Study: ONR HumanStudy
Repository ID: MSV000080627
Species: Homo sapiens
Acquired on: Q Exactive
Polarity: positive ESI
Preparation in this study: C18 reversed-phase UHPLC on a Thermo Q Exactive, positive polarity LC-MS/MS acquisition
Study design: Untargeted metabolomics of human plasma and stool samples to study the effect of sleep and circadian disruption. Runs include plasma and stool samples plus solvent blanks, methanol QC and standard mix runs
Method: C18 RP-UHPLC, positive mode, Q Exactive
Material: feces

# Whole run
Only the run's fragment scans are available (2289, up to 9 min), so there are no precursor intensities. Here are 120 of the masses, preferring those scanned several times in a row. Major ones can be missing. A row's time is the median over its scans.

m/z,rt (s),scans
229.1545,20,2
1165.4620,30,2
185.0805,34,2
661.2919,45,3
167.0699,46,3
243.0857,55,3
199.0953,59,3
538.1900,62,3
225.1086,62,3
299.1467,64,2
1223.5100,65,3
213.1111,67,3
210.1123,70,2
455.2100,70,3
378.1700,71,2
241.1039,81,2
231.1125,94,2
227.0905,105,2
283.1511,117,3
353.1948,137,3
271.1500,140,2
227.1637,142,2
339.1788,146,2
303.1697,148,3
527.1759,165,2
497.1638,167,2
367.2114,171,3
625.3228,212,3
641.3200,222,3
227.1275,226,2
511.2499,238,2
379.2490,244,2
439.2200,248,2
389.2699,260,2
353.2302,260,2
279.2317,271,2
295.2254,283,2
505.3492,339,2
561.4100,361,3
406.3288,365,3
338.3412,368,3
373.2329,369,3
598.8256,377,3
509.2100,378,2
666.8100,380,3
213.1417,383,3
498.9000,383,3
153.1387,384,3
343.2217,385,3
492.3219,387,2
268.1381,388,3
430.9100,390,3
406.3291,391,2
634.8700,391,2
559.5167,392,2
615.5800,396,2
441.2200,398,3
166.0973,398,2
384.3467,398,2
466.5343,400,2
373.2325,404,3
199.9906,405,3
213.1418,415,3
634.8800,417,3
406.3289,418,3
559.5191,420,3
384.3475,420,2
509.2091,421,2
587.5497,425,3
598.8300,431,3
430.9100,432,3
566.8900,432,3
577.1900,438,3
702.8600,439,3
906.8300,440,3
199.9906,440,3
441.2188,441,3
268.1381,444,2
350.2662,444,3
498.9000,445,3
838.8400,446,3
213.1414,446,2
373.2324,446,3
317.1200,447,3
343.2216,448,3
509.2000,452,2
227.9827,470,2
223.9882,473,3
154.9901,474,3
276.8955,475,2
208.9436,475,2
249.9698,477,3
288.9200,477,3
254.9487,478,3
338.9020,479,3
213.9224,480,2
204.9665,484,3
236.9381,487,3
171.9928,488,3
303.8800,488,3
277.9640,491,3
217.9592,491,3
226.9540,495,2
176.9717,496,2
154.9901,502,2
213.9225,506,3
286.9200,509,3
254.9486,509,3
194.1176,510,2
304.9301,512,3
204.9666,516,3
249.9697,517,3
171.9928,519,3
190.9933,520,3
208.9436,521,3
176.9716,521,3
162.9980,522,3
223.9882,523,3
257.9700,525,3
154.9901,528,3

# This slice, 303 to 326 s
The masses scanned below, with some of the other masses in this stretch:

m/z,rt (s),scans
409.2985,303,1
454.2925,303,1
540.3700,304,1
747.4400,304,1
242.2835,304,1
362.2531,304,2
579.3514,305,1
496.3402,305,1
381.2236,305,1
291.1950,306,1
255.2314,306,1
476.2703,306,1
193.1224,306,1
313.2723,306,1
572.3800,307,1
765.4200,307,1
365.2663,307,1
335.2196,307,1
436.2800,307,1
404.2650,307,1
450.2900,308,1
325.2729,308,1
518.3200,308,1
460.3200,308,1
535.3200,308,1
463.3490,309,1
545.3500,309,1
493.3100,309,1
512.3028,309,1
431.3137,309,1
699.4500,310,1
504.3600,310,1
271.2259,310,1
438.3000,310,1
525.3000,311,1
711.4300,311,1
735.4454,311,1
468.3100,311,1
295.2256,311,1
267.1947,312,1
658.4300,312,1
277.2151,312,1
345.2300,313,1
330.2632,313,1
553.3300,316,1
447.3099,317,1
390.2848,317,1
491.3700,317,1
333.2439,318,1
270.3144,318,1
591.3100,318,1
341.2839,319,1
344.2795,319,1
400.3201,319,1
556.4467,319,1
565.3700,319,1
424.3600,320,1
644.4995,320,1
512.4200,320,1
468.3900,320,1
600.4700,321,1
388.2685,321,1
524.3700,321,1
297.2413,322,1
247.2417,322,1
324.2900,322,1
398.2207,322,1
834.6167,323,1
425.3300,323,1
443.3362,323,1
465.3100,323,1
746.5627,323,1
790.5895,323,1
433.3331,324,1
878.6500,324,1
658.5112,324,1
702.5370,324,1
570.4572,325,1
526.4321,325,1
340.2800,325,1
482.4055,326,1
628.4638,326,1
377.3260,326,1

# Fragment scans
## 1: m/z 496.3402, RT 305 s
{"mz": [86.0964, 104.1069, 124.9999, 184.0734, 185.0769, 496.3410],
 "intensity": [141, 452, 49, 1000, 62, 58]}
Level 3: LPC 16:0 | C24H50NO7P | [M+H]+. The spectrum gives chain length, not branching or attachment site.
Assigned peaks: 86.0964 C5H12N+ | 104.1069 C5H14NO+ | 124.9999 C2H6O4P+ | 184.0734 C5H15NO4P+ | 496.3410 C24H51NO7P+ precursor

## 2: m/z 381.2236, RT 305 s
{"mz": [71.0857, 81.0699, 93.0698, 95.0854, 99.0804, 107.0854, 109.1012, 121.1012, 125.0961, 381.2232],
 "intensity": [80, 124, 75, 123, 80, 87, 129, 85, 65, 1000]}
Best formula C19H34O6 as [M+Na]+; not identified further.
Assigned peaks: 71.0857 C5H11+ | 81.0699 C6H9+ | 93.0698 C7H9+ | 95.0854 C7H11+ | 99.0804 C6H11O+ | 107.0854 C8H11+ | 109.1012 C8H13+ | 121.1012 C9H13+ | 381.2232 C19H34NaO6+ precursor

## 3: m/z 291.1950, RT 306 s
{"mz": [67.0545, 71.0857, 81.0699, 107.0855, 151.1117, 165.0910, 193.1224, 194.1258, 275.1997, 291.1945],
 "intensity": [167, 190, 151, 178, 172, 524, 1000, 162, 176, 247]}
Ion formula C18H27O3+; adduct and structure open.
Assigned peaks: 67.0545 C5H7+ | 71.0857 C5H11+ | 81.0699 C6H9+ | 107.0855 C8H11+ | 151.1117 C10H15O+ | 165.0910 C10H13O2+ | 193.1224 C12H17O2+ (loss of C6H10O) | 291.1945 C18H27O3+ precursor

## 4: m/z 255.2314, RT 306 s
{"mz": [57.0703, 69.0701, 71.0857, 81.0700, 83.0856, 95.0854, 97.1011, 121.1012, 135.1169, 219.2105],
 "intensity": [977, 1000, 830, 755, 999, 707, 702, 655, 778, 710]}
Ion formula C16H31O2+; adduct and structure open.
Assigned peaks: 57.0703 C4H9+ | 69.0701 C5H9+ | 71.0857 C5H11+ | 81.0700 C6H9+ | 83.0856 C6H11+ | 95.0854 C7H11+ | 97.1011 C7H13+ | 121.1012 C9H13+ | 135.1169 C10H15+ | 219.2105 C16H27+ (loss of 2 H2O)

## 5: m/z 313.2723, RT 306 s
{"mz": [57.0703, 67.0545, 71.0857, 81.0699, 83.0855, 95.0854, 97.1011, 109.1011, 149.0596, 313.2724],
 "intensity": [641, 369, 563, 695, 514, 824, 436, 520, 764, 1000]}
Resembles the [M+H]+ spectrum of FA 18:1 (m/z 283.2632); the precursor differs by +CH2O. Likely C19H36O3, observed as [M+H]+. Treat the relationship as a lead only.
Assigned peaks: 57.0703 C4H9+ | 67.0545 C5H7+ | 71.0857 C5H11+ | 81.0699 C6H9+ | 83.0855 C6H11+ | 95.0854 C7H11+ | 97.1011 C7H13+ | 109.1011 C8H13+ | 313.2724 C19H37O3+ precursor

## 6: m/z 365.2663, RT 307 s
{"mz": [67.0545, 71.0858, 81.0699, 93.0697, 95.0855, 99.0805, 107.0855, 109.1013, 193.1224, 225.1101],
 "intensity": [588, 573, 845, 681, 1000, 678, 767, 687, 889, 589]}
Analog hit: FA 18:3;O | [M+H]+ | delta +70.0419 | +C4H6O. Formula C22H36O4, [M+H]+. The formula is firmer than the structure.
Assigned peaks: 67.0545 C5H7+ | 71.0858 C5H11+ | 81.0699 C6H9+ | 93.0697 C7H9+ | 95.0855 C7H11+ | 99.0805 C6H11O+ | 107.0855 C8H11+ | 109.1013 C8H13+ | 193.1224 C12H17O2+

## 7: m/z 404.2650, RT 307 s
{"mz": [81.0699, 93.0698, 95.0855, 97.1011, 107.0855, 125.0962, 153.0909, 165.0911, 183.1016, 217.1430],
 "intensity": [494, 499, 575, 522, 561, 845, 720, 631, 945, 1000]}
Ion formula probably C20H38NO7+.
Assigned peaks: 81.0699 C6H9+ | 93.0698 C7H9+ | 95.0855 C7H11+ | 97.1011 C7H13+ | 107.0855 C8H11+ | 153.0909 C9H13O2+ | 165.0911 C10H13O2+ | 183.1016 C10H15O3+ | 217.1430 C11H21O4+

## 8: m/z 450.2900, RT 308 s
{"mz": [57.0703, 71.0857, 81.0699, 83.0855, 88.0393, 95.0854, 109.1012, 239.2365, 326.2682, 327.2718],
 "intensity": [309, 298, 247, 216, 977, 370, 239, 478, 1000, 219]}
Ion C22H44NO6S+, likely [M+H]+ of C22H43NO6S; structure open. Likely class: Carboxylic acids and derivatives.
Assigned peaks: 57.0703 C4H9+ | 71.0857 C5H11+ | 81.0699 C6H9+ | 83.0855 C6H11+ | 88.0393 C3H6NO2+ | 95.0854 C7H11+ | 109.1012 C8H13+ | 239.2365 C16H31O+ | 326.2682 C19H36NO3+

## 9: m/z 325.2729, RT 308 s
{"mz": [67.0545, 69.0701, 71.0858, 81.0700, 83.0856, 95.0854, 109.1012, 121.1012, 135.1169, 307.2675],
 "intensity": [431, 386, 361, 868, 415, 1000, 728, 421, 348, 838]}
Ion formula C20H37O3+; adduct and structure open.
Assigned peaks: 67.0545 C5H7+ | 69.0701 C5H9+ | 71.0858 C5H11+ | 81.0700 C6H9+ | 83.0856 C6H11+ | 95.0854 C7H11+ | 109.1012 C8H13+ | 121.1012 C9H13+ | 135.1169 C10H15+

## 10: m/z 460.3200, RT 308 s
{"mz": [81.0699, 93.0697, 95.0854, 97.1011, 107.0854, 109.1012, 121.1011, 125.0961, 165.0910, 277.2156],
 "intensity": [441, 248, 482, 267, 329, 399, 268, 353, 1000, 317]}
Low-mass fragments fit 121.1011 C9H13+, 109.1012 C8H13+, 107.0854 C8H11+, 97.1011 C7H13+, 95.0854 C7H11+, 93.0697 C7H9+, 81.0699 C6H9+. Candidate ion formulas, none certain: C31H42NO2+, score 0.47.

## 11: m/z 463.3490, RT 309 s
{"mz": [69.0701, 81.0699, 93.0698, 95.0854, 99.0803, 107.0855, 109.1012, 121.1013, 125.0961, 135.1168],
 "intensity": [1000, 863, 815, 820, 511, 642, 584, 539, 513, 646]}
Low-mass fragments fit 135.1168 C10H15+, 121.1013 C9H13+, 109.1012 C8H13+, 107.0855 C8H11+, 95.0854 C7H11+, 93.0698 C7H9+, 81.0699 C6H9+, 69.0701 C5H9+. Candidate ion formulas, none certain: C22H47N4O6+, score 0.34.

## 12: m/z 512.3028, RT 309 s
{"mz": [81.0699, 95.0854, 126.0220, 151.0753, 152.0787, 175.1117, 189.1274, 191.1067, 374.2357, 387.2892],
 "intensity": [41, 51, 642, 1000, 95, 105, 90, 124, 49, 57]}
Ion C27H46NO6S+, likely [M+H]+ of C27H45NO6S; structure open.
Assigned peaks: 81.0699 C6H9+ | 95.0854 C7H11+ | 126.0220 C2H8NO3S+ | 151.0753 C9H11O2+ | 175.1117 C12H15O+ | 189.1274 C13H17O+ | 191.1067 C12H15O2+ | 374.2357 C19H36NO4S+ | 387.2892 C25H39O3+
Chance of each structure for C27H45NO6S [M+H]+: Cc1c(O)cc2c(c1C)OC(C)(CCCC(C)CCCC(C)CCC(=O)NCCS(=O)(=O)O)CC2 (in silico), p=0.17 | none of these, p=0.83

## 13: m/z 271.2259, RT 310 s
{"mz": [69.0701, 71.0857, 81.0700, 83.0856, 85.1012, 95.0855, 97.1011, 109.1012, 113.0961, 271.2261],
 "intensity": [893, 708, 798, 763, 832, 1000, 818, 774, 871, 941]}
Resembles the [M+H-H2O]+ spectrum of FA 18:1;O2 (m/z 297.2424); the precursor differs by -C2H2. That gives C16H31O3+. The formula is firmer than the structure.
Assigned peaks: 69.0701 C5H9+ | 71.0857 C5H11+ | 81.0700 C6H9+ | 83.0856 C6H11+ | 85.1012 C6H13+ | 95.0855 C7H11+ | 97.1011 C7H13+ | 109.1012 C8H13+ | 113.0961 C7H13O+ | 271.2261 C16H31O3+ precursor

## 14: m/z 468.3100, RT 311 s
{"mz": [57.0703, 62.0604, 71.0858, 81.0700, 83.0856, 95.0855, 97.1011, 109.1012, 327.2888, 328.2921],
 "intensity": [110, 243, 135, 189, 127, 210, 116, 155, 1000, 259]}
LPE 17:0, C22H46NO7P, [M+H]+; lysophosphatidylethanolamine by its class-specific fragments.
Assigned peaks: 57.0703 C4H9+ | 62.0604 C2H8NO+ | 71.0858 C5H11+ | 81.0700 C6H9+ | 83.0856 C6H11+ | 95.0855 C7H11+ | 97.1011 C7H13+ | 109.1012 C8H13+ | 327.2888 C20H39O3+

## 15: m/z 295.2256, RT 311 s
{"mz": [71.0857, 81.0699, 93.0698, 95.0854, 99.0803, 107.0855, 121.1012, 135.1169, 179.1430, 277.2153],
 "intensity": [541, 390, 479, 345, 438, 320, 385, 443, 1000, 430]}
[M+H]+ of FA 18:3;O, C18H30O3; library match, given at the level the spectrum supports.
Assigned peaks: 71.0857 C5H11+ | 81.0699 C6H9+ | 93.0698 C7H9+ | 95.0854 C7H11+ | 99.0803 C6H11O+ | 107.0855 C8H11+ | 121.1012 C9H13+ | 135.1169 C10H15+ | 179.1430 C12H19O+ | 277.2153 C18H29O2+ (loss of H2O)

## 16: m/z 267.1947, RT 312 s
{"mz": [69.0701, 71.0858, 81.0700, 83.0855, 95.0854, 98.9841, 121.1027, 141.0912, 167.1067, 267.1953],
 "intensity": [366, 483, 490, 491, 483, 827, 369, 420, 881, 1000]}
Ion formula C16H27O3+; adduct and structure open.
Assigned peaks: 69.0701 C5H9+ | 71.0858 C5H11+ | 81.0700 C6H9+ | 83.0855 C6H11+ | 95.0854 C7H11+ | 141.0912 C8H13O2+ | 167.1067 C10H15O2+ | 267.1953 C16H27O3+ precursor

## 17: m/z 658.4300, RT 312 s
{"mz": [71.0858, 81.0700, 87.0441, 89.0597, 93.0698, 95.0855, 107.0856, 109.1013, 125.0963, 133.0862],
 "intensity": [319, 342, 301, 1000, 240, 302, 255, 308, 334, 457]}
Low-mass fragments fit 133.0862 C6H13O3+, 109.1013 C8H13+, 107.0856 C8H11+, 95.0855 C7H11+, 93.0698 C7H9+, 89.0597 C4H9O2+, 87.0441 C4H7O2+, 81.0700 C6H9+, 71.0858 C5H11+. Candidate ion formulas, none certain: C38H60NO8+, score 0.48.

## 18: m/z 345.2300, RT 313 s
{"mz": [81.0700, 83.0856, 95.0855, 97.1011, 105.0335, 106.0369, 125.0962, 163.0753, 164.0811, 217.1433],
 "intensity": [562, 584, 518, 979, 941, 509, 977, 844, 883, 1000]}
Low-mass fragments fit 97.1011 C7H13+, 95.0855 C7H11+, 83.0856 C6H11+, 81.0700 C6H9+.

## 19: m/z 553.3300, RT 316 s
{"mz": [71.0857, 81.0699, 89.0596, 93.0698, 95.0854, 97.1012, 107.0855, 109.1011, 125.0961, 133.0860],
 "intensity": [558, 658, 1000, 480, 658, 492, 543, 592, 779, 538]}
Low-mass fragments fit 109.1011 C8H13+, 107.0855 C8H11+, 97.1012 C7H13+, 95.0854 C7H11+, 93.0698 C7H9+, 89.0596 C4H9O2+, 81.0699 C6H9+, 71.0857 C5H11+.

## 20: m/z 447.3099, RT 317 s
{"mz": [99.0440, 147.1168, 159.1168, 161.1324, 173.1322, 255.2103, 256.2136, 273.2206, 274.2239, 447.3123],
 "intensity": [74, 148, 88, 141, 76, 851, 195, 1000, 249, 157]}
Ion C27H43O5+, likely [M+H]+ of C27H42O5; structure open.
Assigned peaks: 99.0440 C5H7O2+ | 147.1168 C11H15+ | 159.1168 C12H15+ | 161.1324 C12H17+ | 173.1322 C13H17+ | 255.2103 C19H27+ | 273.2206 C19H29O+ | 447.3123 C27H43O5+ precursor

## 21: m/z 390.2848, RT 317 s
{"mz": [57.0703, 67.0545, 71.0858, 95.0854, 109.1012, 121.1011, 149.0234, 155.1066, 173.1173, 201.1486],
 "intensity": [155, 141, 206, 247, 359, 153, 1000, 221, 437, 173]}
Ion C20H40NO6+, likely [M+NH4]+ of C20H36O6; structure open.
Assigned peaks: 57.0703 C4H9+ | 67.0545 C5H7+ | 71.0858 C5H11+ | 95.0854 C7H11+ | 109.1012 C8H13+ | 121.1011 C9H13+ | 149.0234 C8H5O3+ | 155.1066 C9H15O2+ | 173.1173 C9H17O3+ | 201.1486 C11H21O3+

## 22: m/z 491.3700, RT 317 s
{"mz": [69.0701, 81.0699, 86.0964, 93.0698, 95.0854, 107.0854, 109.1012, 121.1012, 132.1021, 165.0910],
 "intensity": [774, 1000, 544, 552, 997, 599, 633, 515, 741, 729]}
Low-mass fragments fit 121.1012 C9H13+, 109.1012 C8H13+, 107.0854 C8H11+, 95.0854 C7H11+, 93.0698 C7H9+, 86.0964 C5H12N+, 81.0699 C6H9+, 69.0701 C5H9+. Candidate ion formulas, none certain: C25H51N2O7+, score 0.08.

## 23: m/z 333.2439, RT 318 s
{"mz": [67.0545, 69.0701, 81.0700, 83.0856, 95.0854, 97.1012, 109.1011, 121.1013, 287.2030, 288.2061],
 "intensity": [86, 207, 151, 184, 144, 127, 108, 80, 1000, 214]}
Mass differences fit C2H6O to 287.2030. Low-mass fragments fit 121.1013 C9H13+, 109.1011 C8H13+, 97.1012 C7H13+, 95.0854 C7H11+, 83.0856 C6H11+, 81.0700 C6H9+, 69.0701 C5H9+, 67.0545 C5H7+. Candidate ion formulas, none certain: C18H37O3S+, score 0.33.

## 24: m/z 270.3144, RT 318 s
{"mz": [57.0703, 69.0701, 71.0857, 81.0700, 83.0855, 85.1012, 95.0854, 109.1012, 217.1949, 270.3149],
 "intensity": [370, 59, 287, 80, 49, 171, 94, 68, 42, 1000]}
Ion formula probably C18H40N+. This scan alone may not settle the call.
Assigned peaks: 57.0703 C4H9+ | 69.0701 C5H9+ | 71.0857 C5H11+ | 83.0855 C6H11+ | 85.1012 C6H13+ | 270.3149 C18H40N+ precursor

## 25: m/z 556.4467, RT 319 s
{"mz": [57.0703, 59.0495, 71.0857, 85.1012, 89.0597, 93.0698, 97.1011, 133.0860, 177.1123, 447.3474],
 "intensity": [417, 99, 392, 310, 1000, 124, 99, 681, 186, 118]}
Low-mass fragments fit 97.1011 C7H13+, 93.0698 C7H9+, 89.0597 C4H9O2+, 85.1012 C6H13+, 71.0857 C5H11+, 59.0495 C3H7O+, 57.0703 C4H9+.

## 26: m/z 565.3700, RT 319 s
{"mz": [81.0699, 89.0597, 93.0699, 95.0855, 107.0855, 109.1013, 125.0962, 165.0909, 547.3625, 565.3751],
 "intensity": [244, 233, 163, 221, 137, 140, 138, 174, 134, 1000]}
Candidate ion formulas, none certain: C32H53O8+, score 0.58; C30H54NaO8+, score 0.14. Top candidate: [M+H]+ of C32H52O8. Under C32H53O8+: assigned product ions: 547.3625 C32H51O7+, 165.0909 C10H13O2+, 109.1013 C8H13+, 107.0855 C8H11+, 95.0855 C7H11+, 93.0699 C7H9+, 81.0699 C6H9+. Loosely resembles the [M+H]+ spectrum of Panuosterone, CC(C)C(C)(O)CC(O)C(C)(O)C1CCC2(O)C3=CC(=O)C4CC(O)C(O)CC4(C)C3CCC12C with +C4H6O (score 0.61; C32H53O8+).

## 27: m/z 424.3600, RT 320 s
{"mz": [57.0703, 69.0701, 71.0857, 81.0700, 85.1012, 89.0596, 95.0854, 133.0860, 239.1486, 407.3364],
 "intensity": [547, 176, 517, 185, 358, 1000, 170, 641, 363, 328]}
Tentatively Laureth-5, CCCCCCCCCCCCOCCOCCOCCOCCOCCO or a related isomer (C22H46O6, [M+NH4]+).
Assigned peaks: 57.0703 C4H9+ | 69.0701 C5H9+ | 71.0857 C5H11+ | 81.0700 C6H9+ | 85.1012 C6H13+ | 95.0854 C7H11+ | 239.1486 C10H23O6+ | 407.3364 C22H47O6+ (loss of NH3)

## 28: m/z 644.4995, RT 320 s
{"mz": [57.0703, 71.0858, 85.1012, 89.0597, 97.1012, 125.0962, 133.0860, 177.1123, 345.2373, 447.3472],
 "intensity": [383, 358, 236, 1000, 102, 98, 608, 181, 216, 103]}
Low-mass fragments fit 97.1012 C7H13+, 89.0597 C4H9O2+, 85.1012 C6H13+, 71.0858 C5H11+, 57.0703 C4H9+.

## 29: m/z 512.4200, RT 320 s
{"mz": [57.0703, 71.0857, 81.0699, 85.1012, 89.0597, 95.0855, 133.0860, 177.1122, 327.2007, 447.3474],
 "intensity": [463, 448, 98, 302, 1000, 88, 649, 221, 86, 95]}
Tentatively Dodecylheptaglycol, CCCCCCCCCCCCOCCOCCOCCOCCOCCOCCOCCO or a related isomer (C26H54O8, [M+NH4]+).
Assigned peaks: 57.0703 C4H9+ | 71.0857 C5H11+ | 81.0699 C6H9+ | 85.1012 C6H13+ | 89.0597 C4H9O2+ | 95.0855 C7H11+ | 133.0860 C6H13O3+ | 177.1122 C8H17O4+ | 327.2007 C14H31O8+

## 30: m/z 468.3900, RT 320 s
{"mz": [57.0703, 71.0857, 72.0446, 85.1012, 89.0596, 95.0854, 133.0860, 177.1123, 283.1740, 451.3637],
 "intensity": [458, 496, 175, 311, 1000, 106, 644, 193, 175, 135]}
Tentatively Hexaethylene glycol monododecyl ether, CCCCCCCCCCCCOCCOCCOCCOCCOCCOCCO or a related isomer (C24H50O7, [M+NH4]+). Likely class: Organooxygen compounds.
Assigned peaks: 57.0703 C4H9+ | 71.0857 C5H11+ | 85.1012 C6H13+ | 95.0854 C7H11+ | 283.1740 C12H27O7+ | 451.3637 C24H51O7+ (loss of NH3)

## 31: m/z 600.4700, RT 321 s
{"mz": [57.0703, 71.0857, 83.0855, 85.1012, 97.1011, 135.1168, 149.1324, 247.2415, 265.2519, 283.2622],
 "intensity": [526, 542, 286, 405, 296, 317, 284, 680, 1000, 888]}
Ion C30H66NO10+, likely [M+NH4]+ of C30H62O10; structure open.
Assigned peaks: 57.0703 C4H9+ | 71.0857 C5H11+ | 83.0855 C6H11+ | 85.1012 C6H13+ | 97.1011 C7H13+ | 135.1168 C10H15+ | 149.1324 C11H17+ | 247.2415 C18H31+ | 265.2519 C18H33O+ | 283.2622 C18H35O2+

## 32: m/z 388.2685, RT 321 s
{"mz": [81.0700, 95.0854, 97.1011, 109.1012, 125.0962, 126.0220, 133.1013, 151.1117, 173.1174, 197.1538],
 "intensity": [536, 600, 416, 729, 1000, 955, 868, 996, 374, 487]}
Ion formula probably C20H38NO6+.
Assigned peaks: 81.0700 C6H9+ | 95.0854 C7H11+ | 97.1011 C7H13+ | 109.1012 C8H13+ | 133.1013 C10H13+ | 151.1117 C10H15O+ | 173.1174 C9H17O3+ | 197.1538 C12H21O2+

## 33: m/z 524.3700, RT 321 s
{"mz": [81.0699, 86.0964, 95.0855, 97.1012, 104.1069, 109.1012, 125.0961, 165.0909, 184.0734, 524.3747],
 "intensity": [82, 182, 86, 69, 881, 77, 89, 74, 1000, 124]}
[M+H]+ of LPC 18:0, C26H54NO7P (rule-based lipid annotation). The spectrum gives chain length, not branching or attachment site.
Assigned peaks: 81.0699 C6H9+ | 86.0964 C5H12N+ | 95.0855 C7H11+ | 97.1012 C7H13+ | 104.1069 C5H14NO+ | 109.1012 C8H13+ | 165.0909 C10H13O2+ | 184.0734 C5H15NO4P+ | 524.3747 C26H55NO7P+ precursor

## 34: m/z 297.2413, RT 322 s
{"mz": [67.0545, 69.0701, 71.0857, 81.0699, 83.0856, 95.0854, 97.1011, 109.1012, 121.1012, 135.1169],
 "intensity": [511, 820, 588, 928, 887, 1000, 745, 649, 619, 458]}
Ion formula C18H33O3+; adduct and structure open. This scan alone may not settle the call.
Assigned peaks: 67.0545 C5H7+ | 69.0701 C5H9+ | 71.0857 C5H11+ | 81.0699 C6H9+ | 83.0856 C6H11+ | 95.0854 C7H11+ | 97.1011 C7H13+ | 109.1012 C8H13+ | 121.1012 C9H13+ | 135.1169 C10H15+

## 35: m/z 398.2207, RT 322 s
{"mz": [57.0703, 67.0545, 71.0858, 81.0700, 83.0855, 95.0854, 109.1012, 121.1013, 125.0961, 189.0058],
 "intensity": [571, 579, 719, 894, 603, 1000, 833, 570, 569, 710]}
Low-mass fragments fit 121.1013 C9H13+, 109.1012 C8H13+, 95.0854 C7H11+, 83.0855 C6H11+, 81.0700 C6H9+, 71.0858 C5H11+, 67.0545 C5H7+, 57.0703 C4H9+. Candidate ion formulas, none certain: C17H36NO7S+, score 0.16.

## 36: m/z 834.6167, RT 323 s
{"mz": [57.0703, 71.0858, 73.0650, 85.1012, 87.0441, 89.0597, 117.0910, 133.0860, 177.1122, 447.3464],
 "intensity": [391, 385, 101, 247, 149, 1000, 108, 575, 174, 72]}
Ion C41H88NO15+, likely [M+NH4]+ of C41H84O15; structure open.
Assigned peaks: 57.0703 C4H9+ | 71.0858 C5H11+ | 73.0650 C4H9O+ | 85.1012 C6H13+ | 87.0441 C4H7O2+ | 89.0597 C4H9O2+ | 117.0910 C6H13O2+ | 133.0860 C6H13O3+ | 177.1122 C8H17O4+ | 447.3464 C28H47O4+
Chance of each structure for C41H84O15 [M+NH4]+: CCCCCCCCCCCCCOCCOCCOCCOCCOCCOCCOCCOCCOCCOCCOCCOCCOCCOCCO, p=0.28 | CC(C)CCCCCCCCCCOCCOCCOCCOCCOCCOCCOCCOCCOCCOCCOCCOCCOCCOCCO, p=0.06 | none of these, p=0.66

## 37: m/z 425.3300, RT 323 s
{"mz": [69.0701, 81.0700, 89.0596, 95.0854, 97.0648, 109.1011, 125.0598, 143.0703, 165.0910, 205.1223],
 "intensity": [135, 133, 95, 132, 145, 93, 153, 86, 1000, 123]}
Low-mass fragments fit 109.1011 C8H13+, 95.0854 C7H11+, 89.0596 C4H9O2+, 81.0700 C6H9+, 69.0701 C5H9+.

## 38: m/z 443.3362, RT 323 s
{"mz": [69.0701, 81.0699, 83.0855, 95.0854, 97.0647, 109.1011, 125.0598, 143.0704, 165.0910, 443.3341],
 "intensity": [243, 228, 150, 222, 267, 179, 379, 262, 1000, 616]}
Candidate ion formulas, none certain: C25H47O6+, score 0.74. Top candidate: [M+H]+ of C25H46O6. Under C25H47O6+: peaks explained: 165.0910 C10H13O2+, 143.0704 C7H11O3+, 125.0598 C7H9O2+, 109.1011 C8H13+, 97.0647 C6H9O+, 95.0854 C7H11+, 83.0855 C6H11+, 81.0699 C6H9+, 69.0701 C5H9+.

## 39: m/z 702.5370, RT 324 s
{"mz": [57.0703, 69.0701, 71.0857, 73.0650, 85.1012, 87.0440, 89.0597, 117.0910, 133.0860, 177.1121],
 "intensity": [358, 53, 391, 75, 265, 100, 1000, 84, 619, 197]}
Ion C35H76NO12+, likely [M+NH4]+ of C35H72O12; structure open.
Assigned peaks: 57.0703 C4H9+ | 69.0701 C5H9+ | 71.0857 C5H11+ | 73.0650 C4H9O+ | 85.1012 C6H13+ | 87.0440 C4H7O2+ | 89.0597 C4H9O2+ | 117.0910 C6H13O2+ | 133.0860 C6H13O3+ | 177.1121 C8H17O4+

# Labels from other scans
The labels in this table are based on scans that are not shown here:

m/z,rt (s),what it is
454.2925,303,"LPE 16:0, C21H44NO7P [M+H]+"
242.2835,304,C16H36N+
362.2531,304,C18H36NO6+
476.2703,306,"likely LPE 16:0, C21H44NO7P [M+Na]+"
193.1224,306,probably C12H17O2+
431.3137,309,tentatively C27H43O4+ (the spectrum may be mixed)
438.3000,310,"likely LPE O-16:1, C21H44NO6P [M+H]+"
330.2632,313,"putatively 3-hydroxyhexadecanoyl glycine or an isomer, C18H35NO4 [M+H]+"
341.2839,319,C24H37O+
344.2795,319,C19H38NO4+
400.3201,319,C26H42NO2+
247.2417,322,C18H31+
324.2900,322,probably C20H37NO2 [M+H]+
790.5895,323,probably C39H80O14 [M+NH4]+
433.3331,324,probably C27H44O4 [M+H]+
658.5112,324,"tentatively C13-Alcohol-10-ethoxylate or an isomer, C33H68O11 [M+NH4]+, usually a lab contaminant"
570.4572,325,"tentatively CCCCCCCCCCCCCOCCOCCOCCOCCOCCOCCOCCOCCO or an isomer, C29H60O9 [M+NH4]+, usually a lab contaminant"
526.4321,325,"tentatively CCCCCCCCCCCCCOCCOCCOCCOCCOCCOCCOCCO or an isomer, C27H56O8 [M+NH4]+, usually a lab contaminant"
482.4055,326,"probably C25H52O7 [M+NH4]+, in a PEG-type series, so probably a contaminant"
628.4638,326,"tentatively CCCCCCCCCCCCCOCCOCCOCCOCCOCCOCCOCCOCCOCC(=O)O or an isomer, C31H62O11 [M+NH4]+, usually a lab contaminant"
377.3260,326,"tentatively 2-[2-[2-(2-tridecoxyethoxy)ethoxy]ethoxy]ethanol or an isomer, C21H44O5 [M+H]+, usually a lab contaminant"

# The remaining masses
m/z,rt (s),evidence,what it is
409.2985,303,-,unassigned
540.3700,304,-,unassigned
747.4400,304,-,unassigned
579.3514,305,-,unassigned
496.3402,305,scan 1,"LPC 16:0, C24H50NO7P [M+H]+"
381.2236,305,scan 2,probably C19H34O6 [M+Na]+
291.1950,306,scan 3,C18H27O3+
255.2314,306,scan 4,C16H31O2+
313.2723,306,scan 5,probably C19H36O3 [M+H]+
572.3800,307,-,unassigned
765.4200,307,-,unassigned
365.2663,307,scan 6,probably C22H36O4 [M+H]+
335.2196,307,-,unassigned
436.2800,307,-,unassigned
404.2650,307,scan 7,tentatively C20H38NO7+
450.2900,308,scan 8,probably C22H43NO6S [M+H]+
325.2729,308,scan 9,C20H37O3+
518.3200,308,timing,probably [M+Na]+ of the molecule that gives 496.3402 (LPC 16:0)
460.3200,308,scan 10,unassigned
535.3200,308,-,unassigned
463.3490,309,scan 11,unassigned
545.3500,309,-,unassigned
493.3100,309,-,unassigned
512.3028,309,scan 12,probably C27H45NO6S [M+H]+
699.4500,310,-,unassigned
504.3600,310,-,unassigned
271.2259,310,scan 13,C16H31O3+
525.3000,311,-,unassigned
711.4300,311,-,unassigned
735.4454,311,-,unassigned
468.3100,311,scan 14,"LPE 17:0, C22H46NO7P [M+H]+"
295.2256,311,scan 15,"putatively FA 18:3;O, C18H30O3 [M+H]+"
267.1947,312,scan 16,C16H27O3+
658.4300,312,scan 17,unassigned
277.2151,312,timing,probably [M+H-H2O]+ of the molecule that gives 295.2256 (putatively FA 18:3;O)
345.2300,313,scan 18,unassigned
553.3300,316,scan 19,unassigned
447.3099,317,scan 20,probably C27H42O5 [M+H]+
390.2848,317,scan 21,probably C20H36O6 [M+NH4]+
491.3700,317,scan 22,unassigned
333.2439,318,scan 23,unassigned
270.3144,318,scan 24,tentatively C18H40N+
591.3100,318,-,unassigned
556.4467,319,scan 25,unassigned
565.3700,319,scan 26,unassigned
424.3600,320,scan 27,"tentatively Laureth-5 or an isomer, C22H46O6 [M+NH4]+, usually a lab contaminant"
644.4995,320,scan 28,unassigned
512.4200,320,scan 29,"tentatively Dodecylheptaglycol or an isomer, C26H54O8 [M+NH4]+, usually a lab contaminant"
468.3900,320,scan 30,"tentatively Hexaethylene glycol monododecyl ether or an isomer, C24H50O7 [M+NH4]+, usually a lab contaminant"
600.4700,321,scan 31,probably C30H62O10 [M+NH4]+
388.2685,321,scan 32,tentatively C20H38NO6+
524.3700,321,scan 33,"LPC 18:0, C26H54NO7P [M+H]+"
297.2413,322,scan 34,probably C18H33O3+
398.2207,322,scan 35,unassigned
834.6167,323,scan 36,probably C41H84O15 [M+NH4]+
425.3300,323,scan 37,unassigned
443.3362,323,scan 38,unassigned
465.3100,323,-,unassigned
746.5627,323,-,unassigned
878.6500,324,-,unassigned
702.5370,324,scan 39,probably C35H72O12 [M+NH4]+
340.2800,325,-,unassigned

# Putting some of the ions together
- At 305 s, 2 masses probably come from one molecule, LPC 16:0 (C24H50NO7P): 496.3402 [M+H]+ and 518.3200 [M+Na]+.
- At 311 s, 2 masses probably come from one molecule, putatively FA 18:3;O (C18H30O3): 295.2256 [M+H]+ and 277.2151 [M+H-H2O]+.